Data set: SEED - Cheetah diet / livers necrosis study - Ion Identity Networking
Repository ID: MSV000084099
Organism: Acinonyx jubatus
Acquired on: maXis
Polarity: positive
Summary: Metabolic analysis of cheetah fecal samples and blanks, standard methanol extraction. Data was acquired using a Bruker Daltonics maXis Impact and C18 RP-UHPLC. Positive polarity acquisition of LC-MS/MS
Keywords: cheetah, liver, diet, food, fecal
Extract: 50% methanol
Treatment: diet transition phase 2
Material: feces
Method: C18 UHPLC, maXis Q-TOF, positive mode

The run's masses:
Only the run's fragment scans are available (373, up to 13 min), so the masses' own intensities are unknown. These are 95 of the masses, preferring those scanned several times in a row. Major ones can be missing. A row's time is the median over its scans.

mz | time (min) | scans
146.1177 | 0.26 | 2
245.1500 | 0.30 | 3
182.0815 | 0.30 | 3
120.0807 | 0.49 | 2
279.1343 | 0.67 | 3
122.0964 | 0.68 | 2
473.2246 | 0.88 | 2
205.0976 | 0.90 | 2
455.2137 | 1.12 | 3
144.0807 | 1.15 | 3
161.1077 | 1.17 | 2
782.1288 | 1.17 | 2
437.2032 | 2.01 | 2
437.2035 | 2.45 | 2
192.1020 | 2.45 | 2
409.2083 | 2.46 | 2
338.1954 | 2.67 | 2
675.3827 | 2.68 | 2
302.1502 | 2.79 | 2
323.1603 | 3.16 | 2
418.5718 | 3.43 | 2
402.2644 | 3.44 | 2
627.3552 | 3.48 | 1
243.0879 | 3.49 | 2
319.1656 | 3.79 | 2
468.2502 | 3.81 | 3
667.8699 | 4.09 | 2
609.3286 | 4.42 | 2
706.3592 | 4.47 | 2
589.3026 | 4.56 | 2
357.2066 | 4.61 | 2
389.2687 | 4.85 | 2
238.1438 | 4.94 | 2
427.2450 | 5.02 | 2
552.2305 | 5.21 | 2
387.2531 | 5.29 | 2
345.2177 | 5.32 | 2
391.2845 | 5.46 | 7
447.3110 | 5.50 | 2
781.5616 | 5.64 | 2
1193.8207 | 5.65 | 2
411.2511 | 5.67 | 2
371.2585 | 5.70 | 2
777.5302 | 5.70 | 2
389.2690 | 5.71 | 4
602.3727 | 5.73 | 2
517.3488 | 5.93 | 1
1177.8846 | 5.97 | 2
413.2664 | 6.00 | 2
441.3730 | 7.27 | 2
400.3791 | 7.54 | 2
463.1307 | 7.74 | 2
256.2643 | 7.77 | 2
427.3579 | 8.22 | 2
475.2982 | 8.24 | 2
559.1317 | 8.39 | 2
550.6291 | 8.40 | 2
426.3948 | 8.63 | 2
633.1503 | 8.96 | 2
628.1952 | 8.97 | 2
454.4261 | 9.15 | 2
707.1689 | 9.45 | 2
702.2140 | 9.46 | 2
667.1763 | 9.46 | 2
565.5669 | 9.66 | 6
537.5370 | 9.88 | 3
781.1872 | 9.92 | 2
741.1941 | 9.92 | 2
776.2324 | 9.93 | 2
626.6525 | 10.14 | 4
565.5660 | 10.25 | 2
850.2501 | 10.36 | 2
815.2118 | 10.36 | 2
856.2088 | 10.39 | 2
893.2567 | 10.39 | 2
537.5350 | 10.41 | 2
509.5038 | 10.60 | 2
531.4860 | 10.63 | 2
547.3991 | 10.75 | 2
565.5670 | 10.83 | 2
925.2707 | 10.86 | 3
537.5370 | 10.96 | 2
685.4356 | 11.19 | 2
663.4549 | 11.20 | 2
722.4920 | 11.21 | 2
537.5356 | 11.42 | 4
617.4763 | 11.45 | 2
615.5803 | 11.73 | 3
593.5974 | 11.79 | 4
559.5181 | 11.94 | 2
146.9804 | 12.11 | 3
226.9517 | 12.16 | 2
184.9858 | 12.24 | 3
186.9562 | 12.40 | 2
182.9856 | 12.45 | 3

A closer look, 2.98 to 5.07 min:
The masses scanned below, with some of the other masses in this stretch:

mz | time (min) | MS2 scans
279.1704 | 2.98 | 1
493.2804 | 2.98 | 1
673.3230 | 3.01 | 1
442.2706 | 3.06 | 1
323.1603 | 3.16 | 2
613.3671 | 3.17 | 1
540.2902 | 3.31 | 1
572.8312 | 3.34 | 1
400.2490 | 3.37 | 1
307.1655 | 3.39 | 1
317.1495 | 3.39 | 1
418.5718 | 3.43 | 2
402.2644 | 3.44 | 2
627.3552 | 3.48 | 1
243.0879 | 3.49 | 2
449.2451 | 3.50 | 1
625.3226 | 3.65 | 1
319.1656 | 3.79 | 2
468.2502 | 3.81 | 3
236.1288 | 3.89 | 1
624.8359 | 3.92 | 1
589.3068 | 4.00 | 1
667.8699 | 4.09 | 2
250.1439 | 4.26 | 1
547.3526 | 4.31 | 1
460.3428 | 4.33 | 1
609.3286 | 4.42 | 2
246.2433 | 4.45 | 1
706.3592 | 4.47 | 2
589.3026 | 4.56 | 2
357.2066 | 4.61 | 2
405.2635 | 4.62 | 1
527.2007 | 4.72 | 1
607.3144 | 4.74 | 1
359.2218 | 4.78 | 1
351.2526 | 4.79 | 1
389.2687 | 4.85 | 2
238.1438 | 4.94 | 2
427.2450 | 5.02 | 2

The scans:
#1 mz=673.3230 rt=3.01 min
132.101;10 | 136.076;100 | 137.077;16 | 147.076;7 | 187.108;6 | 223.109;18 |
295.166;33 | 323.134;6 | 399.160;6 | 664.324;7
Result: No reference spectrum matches. No formula scored well. Fragments with one fitting formula: 147.076 C5H11N2O3+, 136.076 C8H10NO+. Possible markers: 136.076 (tyrosine immonium).

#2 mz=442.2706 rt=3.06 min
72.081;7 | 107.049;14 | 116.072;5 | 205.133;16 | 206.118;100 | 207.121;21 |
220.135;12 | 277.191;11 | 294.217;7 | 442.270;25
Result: Assigned ions: 206.118 C12H16NO2+, 205.133 C12H17N2O+, 107.049 C7H7O+. C25H36N3O4+; most likely C25H35N3O4 as [M+H]+. No structure assigned. Likely class: Phenols.
Chance of each structure for C25H35N3O4 [M+H]+: NCCCCN(CCCNC(=O)CCc1ccc(O)cc1)C(=O)CCc1ccc(O)cc1 (in silico) (11%) | O=C(CCc1ccc(O)cc1)NCCCCNCCCNC(=O)CCc1ccc(O)cc1 (in silico) (5%) | something else (84%)

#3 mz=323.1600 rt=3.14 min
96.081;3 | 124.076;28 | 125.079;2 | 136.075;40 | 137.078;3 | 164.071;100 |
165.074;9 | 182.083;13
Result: Ion formula probably C16H23N2O5+.

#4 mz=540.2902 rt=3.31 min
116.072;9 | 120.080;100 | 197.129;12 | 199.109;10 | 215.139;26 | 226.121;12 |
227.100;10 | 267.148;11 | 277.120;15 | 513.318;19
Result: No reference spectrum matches. No formula scored well. Fragments with one fitting formula: 120.080 C8H10N+. Possible markers: 120.080 (phenylalanine immonium).

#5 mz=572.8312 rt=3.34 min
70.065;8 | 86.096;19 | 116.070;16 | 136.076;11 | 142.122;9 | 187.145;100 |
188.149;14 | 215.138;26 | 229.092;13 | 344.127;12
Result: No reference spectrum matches. No formula scored well. Fragments with one fitting formula: 136.076 C8H10NO+, 86.096 C5H12N+, 70.065 C4H8N+.

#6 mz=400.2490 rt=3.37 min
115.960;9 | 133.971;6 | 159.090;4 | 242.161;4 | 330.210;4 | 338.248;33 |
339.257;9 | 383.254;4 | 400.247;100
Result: Ion formula probably C24H34NO4+. This scan alone may not settle the call.

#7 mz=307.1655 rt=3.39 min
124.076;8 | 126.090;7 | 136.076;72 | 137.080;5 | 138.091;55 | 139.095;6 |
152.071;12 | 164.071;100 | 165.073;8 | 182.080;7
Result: Composition C16H23N2O4+; not identified further. This scan alone may not settle the call.

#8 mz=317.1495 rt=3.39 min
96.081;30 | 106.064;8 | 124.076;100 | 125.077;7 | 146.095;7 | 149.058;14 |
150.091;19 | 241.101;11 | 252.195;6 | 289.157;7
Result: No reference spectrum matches. Formula candidates: C17H21N2O4+, score 0.58. The first would be C17H20N2O4 as [M+H]+. If C17H21N2O4+: assigned product ions: 150.091 C9H12NO+, 124.076 C7H10NO+, 96.081 C6H10N+.

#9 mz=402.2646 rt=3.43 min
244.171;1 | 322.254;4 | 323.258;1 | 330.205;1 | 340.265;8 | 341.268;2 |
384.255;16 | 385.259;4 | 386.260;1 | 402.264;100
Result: Composition C24H36NO4+; not identified further.

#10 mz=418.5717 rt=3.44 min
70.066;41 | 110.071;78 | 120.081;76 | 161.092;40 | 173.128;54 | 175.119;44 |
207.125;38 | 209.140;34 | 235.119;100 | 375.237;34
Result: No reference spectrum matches. No formula scored well. Fragments with one fitting formula: 161.092 C6H13N2O3+, 120.081 C8H10N+, 110.071 C5H8N3+, 70.066 C4H8N+. Possible markers: 120.081 (phenylalanine immonium), 110.071 (histidine immonium), 70.066 (proline immonium).

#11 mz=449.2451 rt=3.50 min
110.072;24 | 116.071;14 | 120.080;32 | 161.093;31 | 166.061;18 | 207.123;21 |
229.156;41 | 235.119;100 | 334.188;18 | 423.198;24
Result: Reads as magnesium adduct ion (MgC17H37N4O8+).

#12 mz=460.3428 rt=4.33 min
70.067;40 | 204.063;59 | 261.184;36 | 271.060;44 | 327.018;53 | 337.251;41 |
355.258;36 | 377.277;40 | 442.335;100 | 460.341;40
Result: Ion formula probably C28H46NO4+. Much of the strong signal is not assigned to this ion.

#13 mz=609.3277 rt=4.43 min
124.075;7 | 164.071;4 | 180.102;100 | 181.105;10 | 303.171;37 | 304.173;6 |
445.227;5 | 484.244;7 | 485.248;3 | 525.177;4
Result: Fragment formulas: 484.244 C26H34N3O6+, 445.227 C31H29N2O+, 303.171 C17H23N2O3+, 180.102 C10H14NO2+. C33H45N4O7+; most likely C33H44N4O7 as [M+H]+. No structure assigned. Likely class: Tetrapyrroles and derivatives.

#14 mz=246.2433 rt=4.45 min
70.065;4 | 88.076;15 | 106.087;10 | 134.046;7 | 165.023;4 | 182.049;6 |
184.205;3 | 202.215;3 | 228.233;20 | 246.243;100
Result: Composition C14H32NO2+; not identified further. This scan alone may not settle the call.

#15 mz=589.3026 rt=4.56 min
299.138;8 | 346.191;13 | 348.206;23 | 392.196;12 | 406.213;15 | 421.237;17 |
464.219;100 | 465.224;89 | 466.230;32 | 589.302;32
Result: Fragments: 464.219 C26H30N3O5+, 421.237 C27H33O4+, 406.213 C24H28N3O3+. C33H41N4O6+; most likely C33H40N4O6 as [M+H]+. No structure assigned. Likely class: Tetrapyrroles and derivatives.
Chance of each structure for C33H40N4O6 [M+H]+: CC=C1C(=CC2=NC(=Cc3[nH]c(CC4NC(=O)C(CC)=C4C)c(C)c3CCC(=O)O)C(CCC(=O)O)=C2C)NC(=O)C1C (in silico) (13%) | something else (87%)

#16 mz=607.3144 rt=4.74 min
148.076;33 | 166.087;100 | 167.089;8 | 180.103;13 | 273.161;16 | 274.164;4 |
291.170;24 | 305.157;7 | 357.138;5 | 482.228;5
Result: Fragments: 291.170 C16H23N2O3+, 166.087 C9H12NO2+, 148.076 C9H10NO+. C33H43N4O7+; most likely C33H42N4O7 as [M+H]+. No structure assigned. Likely class: Tetrapyrroles and derivatives.

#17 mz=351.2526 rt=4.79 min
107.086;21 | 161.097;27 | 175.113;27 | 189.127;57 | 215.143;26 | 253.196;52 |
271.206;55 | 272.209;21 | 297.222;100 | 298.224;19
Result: [M+H]+ of C21H34O4; best candidate, uncertain: Pregnanetriolone, CC(O)C1(O)CCC2C3CCC4CC(O)CCC4(C)C3C(=O)CC21C. Likely class: Steroids and steroid derivatives.
Chance of each structure for C21H34O4 [M+H]+: Pregnanetriolone, CC(O)C1(O)CCC2C3CCC4CC(O)CCC4(C)C3C(=O)CC21C (51%) | CC(O)C1C(O)CC2C3CCC4CC(O)CCC4(C)C3C(=O)CC21C (11%) | CC(O)C1CCC2C3CCC4CC(O)CC(O)C4(C)C3C(=O)CC12C (4%) | something else (34%)

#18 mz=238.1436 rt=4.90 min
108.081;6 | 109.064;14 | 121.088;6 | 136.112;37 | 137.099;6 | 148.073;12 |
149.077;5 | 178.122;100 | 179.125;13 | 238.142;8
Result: Fragments: 178.122 C11H16NO+, 136.112 C9H14N+, 109.064 C7H9O+. C13H20NO3+; most likely C13H19NO3 as [M+H]+. No structure assigned.

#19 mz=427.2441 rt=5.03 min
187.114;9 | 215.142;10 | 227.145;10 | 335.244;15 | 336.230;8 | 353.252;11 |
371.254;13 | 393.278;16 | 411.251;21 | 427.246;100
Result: Ion formula probably C24H36NaO5+. This scan alone may not settle the call.

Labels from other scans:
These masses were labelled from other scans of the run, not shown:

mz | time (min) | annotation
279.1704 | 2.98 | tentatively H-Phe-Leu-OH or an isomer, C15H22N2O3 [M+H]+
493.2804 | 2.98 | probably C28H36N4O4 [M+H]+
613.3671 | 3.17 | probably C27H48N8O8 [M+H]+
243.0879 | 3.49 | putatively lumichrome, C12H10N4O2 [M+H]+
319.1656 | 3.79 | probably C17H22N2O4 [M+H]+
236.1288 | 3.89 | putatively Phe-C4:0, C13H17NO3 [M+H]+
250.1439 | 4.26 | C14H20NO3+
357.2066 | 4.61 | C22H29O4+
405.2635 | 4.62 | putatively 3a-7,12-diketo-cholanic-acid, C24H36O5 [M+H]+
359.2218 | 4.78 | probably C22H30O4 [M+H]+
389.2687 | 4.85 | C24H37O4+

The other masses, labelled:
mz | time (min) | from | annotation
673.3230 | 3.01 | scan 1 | unknown
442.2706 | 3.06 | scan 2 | probably C25H35N3O4 [M+H]+
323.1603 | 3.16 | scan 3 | tentatively C16H23N2O5+
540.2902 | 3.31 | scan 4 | unknown
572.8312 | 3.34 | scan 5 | unknown
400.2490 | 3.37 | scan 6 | tentatively C24H34NO4+
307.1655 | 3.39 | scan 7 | probably C16H23N2O4+
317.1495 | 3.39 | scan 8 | unknown
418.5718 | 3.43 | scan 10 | unknown
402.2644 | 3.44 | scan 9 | probably C24H36NO4+
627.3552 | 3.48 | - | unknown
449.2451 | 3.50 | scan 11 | probably a magnesium adduct ion
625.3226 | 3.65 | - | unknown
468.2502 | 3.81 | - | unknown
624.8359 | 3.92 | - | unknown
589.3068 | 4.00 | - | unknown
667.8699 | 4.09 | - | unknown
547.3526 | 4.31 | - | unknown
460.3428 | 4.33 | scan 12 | tentatively C28H46NO4+ (the spectrum may be mixed)
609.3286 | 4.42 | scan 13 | probably C33H44N4O7 [M+H]+
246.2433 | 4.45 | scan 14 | probably C14H32NO2+
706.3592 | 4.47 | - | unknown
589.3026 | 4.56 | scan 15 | probably C33H40N4O6 [M+H]+
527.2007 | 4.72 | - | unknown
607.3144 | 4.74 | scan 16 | probably C33H42N4O7 [M+H]+
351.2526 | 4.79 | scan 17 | tentatively Pregnanetriolone, C21H34O4 [M+H]+
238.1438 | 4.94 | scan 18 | probably C13H19NO3 [M+H]+
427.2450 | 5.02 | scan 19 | tentatively C24H36NaO5+